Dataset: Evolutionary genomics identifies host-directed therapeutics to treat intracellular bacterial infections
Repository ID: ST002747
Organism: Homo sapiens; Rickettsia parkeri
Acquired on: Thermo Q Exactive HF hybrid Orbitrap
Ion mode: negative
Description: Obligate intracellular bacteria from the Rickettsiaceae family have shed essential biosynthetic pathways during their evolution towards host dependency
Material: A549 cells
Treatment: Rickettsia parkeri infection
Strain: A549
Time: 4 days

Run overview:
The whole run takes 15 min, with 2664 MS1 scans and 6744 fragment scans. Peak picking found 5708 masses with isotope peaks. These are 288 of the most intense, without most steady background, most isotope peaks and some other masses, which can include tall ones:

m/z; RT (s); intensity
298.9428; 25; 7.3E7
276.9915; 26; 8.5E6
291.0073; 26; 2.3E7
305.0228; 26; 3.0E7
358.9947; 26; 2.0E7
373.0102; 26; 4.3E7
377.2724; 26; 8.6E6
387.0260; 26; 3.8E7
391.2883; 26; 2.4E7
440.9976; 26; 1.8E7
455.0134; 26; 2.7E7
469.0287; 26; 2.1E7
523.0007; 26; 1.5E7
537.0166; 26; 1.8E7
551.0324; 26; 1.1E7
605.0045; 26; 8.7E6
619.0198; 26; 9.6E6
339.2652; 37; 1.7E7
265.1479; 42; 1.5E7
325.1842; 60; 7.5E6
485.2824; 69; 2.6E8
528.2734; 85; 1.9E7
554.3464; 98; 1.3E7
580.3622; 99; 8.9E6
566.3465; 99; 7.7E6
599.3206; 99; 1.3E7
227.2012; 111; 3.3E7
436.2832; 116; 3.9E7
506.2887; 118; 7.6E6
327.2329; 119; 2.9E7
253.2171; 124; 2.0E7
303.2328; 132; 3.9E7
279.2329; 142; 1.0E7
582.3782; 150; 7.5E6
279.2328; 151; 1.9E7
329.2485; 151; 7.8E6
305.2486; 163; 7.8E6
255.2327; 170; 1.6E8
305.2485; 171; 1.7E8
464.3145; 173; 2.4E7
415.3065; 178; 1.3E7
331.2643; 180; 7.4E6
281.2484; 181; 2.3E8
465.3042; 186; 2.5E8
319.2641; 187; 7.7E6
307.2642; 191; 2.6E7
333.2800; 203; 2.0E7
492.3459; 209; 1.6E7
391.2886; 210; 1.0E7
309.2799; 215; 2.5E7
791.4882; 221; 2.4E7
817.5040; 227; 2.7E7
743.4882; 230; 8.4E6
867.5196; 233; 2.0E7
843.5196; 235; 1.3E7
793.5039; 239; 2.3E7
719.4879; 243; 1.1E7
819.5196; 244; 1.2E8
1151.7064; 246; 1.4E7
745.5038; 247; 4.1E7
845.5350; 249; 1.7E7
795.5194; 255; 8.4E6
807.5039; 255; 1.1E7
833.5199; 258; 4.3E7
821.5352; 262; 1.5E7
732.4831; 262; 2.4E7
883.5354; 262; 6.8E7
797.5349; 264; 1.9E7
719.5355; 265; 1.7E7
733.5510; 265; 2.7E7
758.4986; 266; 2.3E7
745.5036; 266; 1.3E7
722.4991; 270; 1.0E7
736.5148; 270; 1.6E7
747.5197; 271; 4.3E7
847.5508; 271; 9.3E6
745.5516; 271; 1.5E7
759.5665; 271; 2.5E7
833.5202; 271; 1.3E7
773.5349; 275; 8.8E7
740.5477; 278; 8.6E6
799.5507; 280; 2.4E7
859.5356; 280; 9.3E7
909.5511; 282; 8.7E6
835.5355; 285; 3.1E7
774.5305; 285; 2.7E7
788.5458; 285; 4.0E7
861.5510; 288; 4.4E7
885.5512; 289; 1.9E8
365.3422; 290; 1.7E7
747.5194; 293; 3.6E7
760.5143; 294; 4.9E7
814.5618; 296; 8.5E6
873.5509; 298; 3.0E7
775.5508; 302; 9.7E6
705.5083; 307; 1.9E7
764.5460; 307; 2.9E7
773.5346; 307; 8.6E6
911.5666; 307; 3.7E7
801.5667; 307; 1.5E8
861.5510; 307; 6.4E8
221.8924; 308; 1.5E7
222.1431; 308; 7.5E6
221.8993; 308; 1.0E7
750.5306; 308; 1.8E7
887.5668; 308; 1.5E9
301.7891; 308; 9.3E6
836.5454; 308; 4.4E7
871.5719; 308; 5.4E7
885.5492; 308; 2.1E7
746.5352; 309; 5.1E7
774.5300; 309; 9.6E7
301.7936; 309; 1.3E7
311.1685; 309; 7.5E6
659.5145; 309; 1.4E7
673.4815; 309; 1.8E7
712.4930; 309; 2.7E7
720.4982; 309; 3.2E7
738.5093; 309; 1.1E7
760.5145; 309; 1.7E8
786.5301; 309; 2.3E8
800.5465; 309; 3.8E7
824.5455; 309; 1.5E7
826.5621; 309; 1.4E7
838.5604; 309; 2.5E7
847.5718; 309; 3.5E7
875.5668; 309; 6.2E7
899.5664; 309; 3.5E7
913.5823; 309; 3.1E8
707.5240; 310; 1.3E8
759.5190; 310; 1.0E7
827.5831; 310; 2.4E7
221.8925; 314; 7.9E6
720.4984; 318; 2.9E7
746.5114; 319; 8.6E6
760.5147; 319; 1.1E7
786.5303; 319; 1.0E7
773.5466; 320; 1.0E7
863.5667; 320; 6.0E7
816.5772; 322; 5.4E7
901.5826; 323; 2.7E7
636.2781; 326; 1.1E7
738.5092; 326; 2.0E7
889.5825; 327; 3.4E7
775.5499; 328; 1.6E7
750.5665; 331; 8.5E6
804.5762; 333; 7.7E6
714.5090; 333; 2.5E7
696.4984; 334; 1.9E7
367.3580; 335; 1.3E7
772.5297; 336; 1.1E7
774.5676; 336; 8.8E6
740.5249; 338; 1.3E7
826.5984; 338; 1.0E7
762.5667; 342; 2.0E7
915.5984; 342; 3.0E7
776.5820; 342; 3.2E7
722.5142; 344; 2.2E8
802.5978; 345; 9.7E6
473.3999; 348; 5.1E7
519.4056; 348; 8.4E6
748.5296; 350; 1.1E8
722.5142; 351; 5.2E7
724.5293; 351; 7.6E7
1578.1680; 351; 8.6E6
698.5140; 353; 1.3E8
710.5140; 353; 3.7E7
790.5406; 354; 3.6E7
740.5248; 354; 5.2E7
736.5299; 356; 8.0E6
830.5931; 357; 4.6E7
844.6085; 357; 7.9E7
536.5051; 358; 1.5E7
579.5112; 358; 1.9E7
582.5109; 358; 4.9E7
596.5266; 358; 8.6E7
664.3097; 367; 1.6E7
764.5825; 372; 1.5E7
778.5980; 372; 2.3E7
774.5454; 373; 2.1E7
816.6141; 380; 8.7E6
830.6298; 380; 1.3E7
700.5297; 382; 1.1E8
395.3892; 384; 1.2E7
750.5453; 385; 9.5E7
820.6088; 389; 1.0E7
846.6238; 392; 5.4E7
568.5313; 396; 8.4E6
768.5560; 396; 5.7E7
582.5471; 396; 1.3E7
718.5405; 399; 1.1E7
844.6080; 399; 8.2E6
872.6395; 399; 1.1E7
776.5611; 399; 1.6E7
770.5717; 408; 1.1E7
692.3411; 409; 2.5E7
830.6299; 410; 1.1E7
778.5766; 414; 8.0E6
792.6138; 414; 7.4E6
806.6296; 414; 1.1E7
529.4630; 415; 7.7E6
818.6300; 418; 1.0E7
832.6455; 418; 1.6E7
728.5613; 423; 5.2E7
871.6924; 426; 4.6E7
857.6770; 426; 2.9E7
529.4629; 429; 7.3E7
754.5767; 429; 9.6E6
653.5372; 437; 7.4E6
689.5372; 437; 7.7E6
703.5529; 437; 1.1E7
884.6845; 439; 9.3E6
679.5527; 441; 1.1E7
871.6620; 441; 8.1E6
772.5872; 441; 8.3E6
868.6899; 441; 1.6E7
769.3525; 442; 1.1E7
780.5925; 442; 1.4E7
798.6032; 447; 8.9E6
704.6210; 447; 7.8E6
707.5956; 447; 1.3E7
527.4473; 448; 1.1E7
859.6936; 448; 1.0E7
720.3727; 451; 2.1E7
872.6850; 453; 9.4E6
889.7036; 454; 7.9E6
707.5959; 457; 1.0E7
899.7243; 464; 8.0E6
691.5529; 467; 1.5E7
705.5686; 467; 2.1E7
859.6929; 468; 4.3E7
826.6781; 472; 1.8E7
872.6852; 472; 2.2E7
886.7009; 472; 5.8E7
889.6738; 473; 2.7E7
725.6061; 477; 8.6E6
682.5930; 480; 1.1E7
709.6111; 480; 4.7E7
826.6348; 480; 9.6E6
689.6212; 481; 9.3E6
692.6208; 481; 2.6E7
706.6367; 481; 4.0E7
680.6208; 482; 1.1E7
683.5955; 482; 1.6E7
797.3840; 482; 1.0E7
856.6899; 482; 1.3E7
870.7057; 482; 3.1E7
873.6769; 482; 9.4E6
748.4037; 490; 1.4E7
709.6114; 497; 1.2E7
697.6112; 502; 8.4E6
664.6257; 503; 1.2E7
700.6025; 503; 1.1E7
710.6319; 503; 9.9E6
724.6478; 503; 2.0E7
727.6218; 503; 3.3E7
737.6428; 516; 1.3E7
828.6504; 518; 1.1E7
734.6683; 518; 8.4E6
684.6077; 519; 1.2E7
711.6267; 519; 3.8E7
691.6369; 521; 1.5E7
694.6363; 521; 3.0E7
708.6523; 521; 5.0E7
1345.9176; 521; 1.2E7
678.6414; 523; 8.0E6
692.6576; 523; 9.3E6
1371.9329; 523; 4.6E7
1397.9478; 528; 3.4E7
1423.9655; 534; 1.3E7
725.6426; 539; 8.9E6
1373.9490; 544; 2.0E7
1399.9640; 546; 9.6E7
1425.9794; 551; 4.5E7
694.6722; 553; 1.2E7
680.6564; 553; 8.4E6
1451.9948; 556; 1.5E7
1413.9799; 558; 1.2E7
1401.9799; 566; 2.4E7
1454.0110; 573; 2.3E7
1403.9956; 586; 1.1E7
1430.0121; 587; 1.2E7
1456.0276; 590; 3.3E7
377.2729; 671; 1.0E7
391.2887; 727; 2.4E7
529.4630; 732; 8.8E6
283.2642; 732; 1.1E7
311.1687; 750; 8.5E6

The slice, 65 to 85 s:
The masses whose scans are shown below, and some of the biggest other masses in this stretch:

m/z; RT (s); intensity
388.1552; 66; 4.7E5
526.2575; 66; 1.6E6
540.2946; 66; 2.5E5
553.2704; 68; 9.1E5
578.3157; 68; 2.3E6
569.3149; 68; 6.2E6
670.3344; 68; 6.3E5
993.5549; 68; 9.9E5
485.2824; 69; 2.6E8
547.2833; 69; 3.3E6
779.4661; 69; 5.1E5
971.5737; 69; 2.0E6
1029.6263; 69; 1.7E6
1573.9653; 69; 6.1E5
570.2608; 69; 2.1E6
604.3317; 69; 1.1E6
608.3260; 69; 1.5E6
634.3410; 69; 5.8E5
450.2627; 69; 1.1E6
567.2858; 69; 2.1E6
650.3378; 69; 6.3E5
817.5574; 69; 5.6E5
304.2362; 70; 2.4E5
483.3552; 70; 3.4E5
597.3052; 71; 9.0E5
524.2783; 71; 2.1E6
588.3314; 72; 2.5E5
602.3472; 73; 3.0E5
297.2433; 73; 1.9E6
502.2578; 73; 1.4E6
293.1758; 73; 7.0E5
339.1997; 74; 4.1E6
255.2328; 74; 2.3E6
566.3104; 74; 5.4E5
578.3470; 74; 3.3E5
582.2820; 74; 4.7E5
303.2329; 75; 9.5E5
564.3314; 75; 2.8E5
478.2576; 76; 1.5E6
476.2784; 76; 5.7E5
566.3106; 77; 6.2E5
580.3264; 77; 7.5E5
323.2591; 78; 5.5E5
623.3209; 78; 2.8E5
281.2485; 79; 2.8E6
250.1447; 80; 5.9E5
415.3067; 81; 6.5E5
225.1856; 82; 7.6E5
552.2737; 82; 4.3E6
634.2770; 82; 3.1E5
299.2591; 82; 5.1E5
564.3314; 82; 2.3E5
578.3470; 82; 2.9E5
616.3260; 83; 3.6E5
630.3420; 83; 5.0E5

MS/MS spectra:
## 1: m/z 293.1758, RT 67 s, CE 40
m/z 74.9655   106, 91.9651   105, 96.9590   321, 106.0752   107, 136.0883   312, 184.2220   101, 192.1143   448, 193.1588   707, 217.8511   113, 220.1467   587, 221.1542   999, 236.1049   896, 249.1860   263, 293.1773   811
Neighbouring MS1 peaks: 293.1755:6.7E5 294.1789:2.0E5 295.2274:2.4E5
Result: Precursor loses CO2 to 249.1860.

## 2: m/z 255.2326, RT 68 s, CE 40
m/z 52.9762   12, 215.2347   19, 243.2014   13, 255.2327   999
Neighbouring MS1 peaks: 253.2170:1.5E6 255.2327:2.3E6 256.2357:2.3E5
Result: Tentative composition C16H31O2-. A better scan would help confirm this.

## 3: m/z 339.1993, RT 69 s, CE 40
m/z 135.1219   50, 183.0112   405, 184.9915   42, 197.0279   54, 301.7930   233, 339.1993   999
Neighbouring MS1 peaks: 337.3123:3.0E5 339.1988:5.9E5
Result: Tentative composition C19H31O3S-. A better scan would help confirm this.
Possible structures for C19H32O3S [M-H]- (probability): 4-tridecan-3-ylbenzenesulfonic acid, CCCCCCCCCCC(CC)c1ccc(S(=O)(=O)O)cc1, p=0.08 | 4-tridecan-6-ylbenzenesulfonic acid, CCCCCCCC(CCCCC)c1ccc(S(=O)(=O)O)cc1, p=0.03 | 4-tridecylbenzenesulfonic acid, CCCCCCCCCCCCCc1ccc(S(=O)(=O)O)cc1, p=0.03 | not listed, p=0.86
Fragment ions: 183.0112 C8H7O3S- | 197.0279 C9H9O3S- | 339.1993 C19H31O3S- precursor

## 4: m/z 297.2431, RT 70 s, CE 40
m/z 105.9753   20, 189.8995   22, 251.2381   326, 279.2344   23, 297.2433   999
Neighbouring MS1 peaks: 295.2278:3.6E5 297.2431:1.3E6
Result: Tentative composition C18H33O3-. Class: Fatty Acyls.
Fragment ions: 251.2381 C17H31O- (CH2O2 lost) | 297.2433 C18H33O3- precursor

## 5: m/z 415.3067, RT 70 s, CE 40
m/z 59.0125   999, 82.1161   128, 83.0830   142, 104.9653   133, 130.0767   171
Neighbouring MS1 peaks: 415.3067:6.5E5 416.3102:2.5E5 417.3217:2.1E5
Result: Tentative composition C23H43O6-.

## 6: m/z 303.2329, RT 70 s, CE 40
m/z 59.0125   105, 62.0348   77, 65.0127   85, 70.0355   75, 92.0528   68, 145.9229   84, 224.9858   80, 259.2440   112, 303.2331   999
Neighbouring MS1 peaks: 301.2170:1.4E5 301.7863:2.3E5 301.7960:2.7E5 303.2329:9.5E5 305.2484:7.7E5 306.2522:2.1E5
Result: Tentative composition C20H31O2-. Possibly formed in the source.

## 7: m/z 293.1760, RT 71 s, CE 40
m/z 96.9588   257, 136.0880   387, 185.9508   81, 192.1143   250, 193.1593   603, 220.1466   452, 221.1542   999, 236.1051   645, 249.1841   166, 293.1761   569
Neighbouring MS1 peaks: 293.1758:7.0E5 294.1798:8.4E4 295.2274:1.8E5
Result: Candidate ion formulas, none certain: C17H25O4- 0.84. Assuming C17H25O4-: fragment formulas: 221.1542 C14H21O2-, 193.1593 C13H21O-. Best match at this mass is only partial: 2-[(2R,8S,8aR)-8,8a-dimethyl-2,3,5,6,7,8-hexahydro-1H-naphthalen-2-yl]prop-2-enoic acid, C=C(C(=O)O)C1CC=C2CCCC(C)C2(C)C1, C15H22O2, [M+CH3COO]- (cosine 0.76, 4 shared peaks).

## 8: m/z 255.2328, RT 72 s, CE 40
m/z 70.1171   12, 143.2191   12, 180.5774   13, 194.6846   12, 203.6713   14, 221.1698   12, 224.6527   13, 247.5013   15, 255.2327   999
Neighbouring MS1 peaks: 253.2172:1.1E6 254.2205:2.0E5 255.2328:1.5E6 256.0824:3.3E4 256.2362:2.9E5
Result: Tentative composition C16H31O2-. A better scan would help confirm this.

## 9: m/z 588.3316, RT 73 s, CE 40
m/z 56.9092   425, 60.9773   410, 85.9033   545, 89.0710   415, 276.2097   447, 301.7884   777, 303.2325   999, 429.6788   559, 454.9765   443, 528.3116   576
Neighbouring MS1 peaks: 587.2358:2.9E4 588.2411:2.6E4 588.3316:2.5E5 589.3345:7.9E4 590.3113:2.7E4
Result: Fragments are those of a lysophosphatidylcholine. Mass fits LPC 20:4, C28H50NO7P, as [M+HCOO]-. Double-bond position and branching are not determined.
Fragment ions: 303.2325 C20H31O2-

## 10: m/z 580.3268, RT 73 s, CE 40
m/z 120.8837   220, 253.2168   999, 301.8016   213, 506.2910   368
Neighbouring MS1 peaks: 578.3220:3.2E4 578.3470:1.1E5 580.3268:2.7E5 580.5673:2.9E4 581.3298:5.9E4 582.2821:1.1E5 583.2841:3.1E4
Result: Likely the lipid PC 18:1 (C26H50NO8P, [M+HCOO]-).
Fragment ions: 253.2168 C16H29O2-

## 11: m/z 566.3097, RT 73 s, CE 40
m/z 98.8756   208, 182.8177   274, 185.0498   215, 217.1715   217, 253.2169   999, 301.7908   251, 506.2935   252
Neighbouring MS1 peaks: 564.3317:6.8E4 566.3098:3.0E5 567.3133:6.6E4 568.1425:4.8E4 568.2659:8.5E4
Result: Tentative composition C26H49NO10P-. A better scan would help confirm this.
Fragment ions: 253.2169 C16H29O2-

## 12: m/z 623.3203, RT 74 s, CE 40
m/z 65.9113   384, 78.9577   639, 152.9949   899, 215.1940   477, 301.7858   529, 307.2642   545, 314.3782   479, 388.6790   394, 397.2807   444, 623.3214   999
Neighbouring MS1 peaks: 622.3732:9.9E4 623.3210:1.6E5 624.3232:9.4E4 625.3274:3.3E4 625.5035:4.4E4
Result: Tentative composition C29H52O12P-. A better scan would help confirm this.

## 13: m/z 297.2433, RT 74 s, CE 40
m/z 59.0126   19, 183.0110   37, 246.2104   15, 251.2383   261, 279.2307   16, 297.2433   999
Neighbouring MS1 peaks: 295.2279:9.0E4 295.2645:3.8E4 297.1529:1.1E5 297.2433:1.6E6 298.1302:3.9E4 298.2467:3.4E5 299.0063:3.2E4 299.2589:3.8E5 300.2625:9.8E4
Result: Ion formula C18H33O3-; adduct and structure open. A better scan would help confirm this.
Fragment ions: 251.2383 C17H31O- (CH2O2 lost) | 297.2433 C18H33O3- precursor

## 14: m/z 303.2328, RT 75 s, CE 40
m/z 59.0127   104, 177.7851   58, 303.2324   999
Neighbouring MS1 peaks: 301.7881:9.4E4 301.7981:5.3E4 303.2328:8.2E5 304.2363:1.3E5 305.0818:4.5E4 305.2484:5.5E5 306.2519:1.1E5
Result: Ion formula C20H31O2-; adduct and structure open. A better scan would help confirm this.

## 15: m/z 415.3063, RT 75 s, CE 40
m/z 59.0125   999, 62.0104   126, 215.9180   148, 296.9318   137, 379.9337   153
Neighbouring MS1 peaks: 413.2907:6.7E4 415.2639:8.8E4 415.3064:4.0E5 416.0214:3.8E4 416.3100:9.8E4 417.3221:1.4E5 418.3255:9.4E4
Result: Tentative composition C23H43O6-. A better scan would help confirm this.

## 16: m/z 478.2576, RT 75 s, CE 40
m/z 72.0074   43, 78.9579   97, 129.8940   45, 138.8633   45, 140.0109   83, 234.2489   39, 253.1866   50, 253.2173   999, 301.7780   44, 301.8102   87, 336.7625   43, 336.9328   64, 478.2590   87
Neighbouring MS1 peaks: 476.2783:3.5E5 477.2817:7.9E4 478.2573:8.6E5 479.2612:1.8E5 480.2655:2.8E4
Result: Ion C22H41NO8P-, likely [M-H]- of C22H42NO8P; structure open. A better scan would help confirm this.
Possible structures for C22H42NO8P [M-H]- (probability): CCCCCCC=CCCCCCCCC(=O)OCCCOP(=O)(O)OCC(N)C(=O)O, p=0.26 | CCCCCC=CCCCCCCCC(=O)NCCOP(=O)(O)OCC(O)COC(C)=O, p=0.03 | not listed, p=0.71
Fragment ions: 140.0109 C2H7NO4P- | 253.2173 C16H29O2- | 478.2590 C22H41NO8P- precursor

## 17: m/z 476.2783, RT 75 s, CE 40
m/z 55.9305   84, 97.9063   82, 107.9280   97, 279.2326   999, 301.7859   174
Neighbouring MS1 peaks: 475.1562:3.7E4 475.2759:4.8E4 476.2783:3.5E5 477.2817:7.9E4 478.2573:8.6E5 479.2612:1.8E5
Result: Likely the lipid LPE 18:2 (C23H44NO7P, [M-H]-).
Fragment ions: 279.2326 C18H31O2-

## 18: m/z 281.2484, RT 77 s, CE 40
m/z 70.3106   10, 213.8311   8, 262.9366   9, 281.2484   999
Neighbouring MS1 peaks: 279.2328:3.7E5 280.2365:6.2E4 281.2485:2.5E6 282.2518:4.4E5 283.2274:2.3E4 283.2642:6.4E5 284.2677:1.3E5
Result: Tentative composition C18H33O2-. A better scan would help confirm this.

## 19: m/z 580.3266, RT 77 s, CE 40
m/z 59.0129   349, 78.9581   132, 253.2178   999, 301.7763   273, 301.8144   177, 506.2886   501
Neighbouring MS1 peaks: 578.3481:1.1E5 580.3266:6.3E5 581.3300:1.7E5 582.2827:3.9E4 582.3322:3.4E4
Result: Ion C27H51NO10P-, likely [M+HCOO]- of C26H50NO8P; structure open. Class: Glycerophospholipids.
Fragment ions: 59.0129 C2H3O2- | 78.9581 O3P- | 253.2178 C16H29O2- | 506.2886 C24H45NO8P- (C3H6O2 lost)

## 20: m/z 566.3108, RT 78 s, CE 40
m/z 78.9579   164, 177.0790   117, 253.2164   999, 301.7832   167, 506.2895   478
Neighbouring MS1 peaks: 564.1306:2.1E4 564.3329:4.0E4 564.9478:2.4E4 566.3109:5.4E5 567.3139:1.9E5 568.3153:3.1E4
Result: Ion C26H49NO10P-, likely [M+HCOO]- of C25H48NO8P; structure open. Class: Glycerophospholipids.
Possible structures for C25H48NO8P [M+HCOO]- (probability): CCCCCCC=CCCCCCCCC(=O)OCC(COP(=O)([O-])OCC[N+](C)(C)C)OC=O (in silico), p=0.06 | CCCCCCC=CCCCCCCCC(=O)OC(COC=O)COP(=O)([O-])OCC[N+](C)(C)C (in silico), p=0.05 | not listed, p=0.89
Fragment ions: 177.0790 C10H11NO2-• | 253.2164 C16H29O2- | 506.2895 C24H45NO8P- (C2H4O2 lost)

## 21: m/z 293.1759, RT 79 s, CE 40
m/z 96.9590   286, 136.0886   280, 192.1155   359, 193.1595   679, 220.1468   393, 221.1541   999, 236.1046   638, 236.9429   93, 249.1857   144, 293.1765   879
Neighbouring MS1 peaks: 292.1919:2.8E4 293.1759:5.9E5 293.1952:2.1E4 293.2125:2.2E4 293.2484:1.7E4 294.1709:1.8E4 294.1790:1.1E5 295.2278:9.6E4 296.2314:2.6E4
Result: Best formula C15H22O2 as [M+CH3COO]-; not identified further.
Fragment ions: 136.0886 C9H12O-• | 192.1155 C12H16O2-• | 193.1595 C13H21O- | 220.1468 C14H20O2-• | 221.1541 C14H21O2- (C3H4O2 lost) | 236.1046 C13H16O4-• | 249.1857 C16H25O2- (CO2 lost) | 293.1765 C17H25O4- precursor

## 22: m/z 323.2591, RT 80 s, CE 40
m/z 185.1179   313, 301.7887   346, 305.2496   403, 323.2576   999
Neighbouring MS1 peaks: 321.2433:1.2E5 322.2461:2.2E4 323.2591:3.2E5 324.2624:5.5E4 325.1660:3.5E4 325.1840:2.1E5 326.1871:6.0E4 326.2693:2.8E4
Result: Ion formula C20H35O3-; adduct and structure open.

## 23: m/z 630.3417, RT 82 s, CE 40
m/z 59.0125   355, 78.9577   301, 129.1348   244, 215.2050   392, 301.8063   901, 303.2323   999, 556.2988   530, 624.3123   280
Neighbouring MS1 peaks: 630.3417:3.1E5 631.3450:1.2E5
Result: A weak lead: PC 22:4, C30H52NO8P, [M+HCOO]-. Much of the strong signal is not assigned to this ion.

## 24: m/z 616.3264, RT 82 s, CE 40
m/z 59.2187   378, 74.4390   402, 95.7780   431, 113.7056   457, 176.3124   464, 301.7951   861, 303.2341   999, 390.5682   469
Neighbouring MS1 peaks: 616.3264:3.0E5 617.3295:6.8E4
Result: Tentative composition C30H51NO10P-. A better scan would help confirm this. Much of the strong signal is not assigned to this ion.

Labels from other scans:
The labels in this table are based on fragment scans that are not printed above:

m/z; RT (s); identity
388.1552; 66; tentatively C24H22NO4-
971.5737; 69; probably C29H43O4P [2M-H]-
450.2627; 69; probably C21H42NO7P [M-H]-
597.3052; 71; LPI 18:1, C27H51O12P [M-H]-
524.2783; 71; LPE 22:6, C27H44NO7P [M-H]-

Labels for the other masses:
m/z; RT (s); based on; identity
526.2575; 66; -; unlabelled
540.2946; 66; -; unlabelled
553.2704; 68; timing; probably [M-H+HCOONa]- of the molecule that gives 971.5737 (C29H43O4P)
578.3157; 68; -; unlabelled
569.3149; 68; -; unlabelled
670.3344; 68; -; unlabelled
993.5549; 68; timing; probably [2M+Na-2H]- of the molecule that gives 971.5737 (C29H43O4P)
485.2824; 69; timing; probably [M-H]- of the molecule that gives 971.5737 (C29H43O4P)
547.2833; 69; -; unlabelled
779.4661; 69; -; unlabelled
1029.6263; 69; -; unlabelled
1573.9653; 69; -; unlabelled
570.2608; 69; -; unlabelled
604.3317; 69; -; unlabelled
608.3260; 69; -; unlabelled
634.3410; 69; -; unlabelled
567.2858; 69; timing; probably [M-H+CH3COONa]- of the molecule that gives 971.5737 (C29H43O4P)
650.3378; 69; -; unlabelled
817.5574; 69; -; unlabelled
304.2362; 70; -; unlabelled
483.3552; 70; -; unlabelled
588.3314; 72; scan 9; LPC 20:4, C28H50NO7P [M+HCOO]-
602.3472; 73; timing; probably [M+CH3COO]- of the molecule that gives 588.3314 (LPC 20:4)
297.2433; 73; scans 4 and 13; tentatively C18H33O3-
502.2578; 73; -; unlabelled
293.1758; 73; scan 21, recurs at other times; probably C15H22O2 [M+CH3COO]- (perhaps background, or a peak's tail)
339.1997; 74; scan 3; tentatively C19H31O3S-
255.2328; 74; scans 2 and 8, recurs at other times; tentatively C16H31O2- (perhaps background, or a peak's tail)
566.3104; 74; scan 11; tentatively C26H49NO10P-
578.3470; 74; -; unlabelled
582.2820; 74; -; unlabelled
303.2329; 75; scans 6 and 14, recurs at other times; tentatively C20H31O2- (perhaps background, or a peak's tail)
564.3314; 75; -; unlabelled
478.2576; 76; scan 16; probably C22H42NO8P [M-H]-
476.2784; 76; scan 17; likely LPE 18:2, C23H44NO7P [M-H]-
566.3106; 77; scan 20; probably C25H48NO8P [M+HCOO]-
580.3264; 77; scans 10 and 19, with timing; likely PC 18:1, C26H50NO8P [M+HCOO]-, though it may just be [M+CH3COO]- of the molecule that gives 566.3106 (C25H48NO8P)
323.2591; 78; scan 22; probably C20H35O3-
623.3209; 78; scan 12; tentatively C29H52O12P-
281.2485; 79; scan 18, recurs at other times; tentatively C18H33O2- (perhaps background, or a peak's tail)
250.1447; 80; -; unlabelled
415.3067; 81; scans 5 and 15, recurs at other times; tentatively C23H43O6- (perhaps background, or a peak's tail)
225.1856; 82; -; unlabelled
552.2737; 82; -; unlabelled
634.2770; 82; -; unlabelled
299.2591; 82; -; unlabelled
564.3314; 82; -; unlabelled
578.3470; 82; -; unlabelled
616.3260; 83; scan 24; tentatively C30H51NO10P- (the spectrum may be mixed)
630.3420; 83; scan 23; tentatively PC 22:4, C30H52NO8P [M+HCOO]- (the spectrum may be mixed)

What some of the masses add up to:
- At 69 s, 5 masses probably come from one molecule, C29H43O4P: 971.5737 [2M-H]-, 485.2824 [M-H]-, 553.2704 [M-H+HCOONa]-, 567.2858 [M-H+CH3COONa]- and 993.5549 [2M+Na-2H]-.
- At 72 s, 2 masses probably come from one molecule, LPC 20:4 (C28H50NO7P): 588.3314 [M+HCOO]- and 602.3472 [M+CH3COO]-.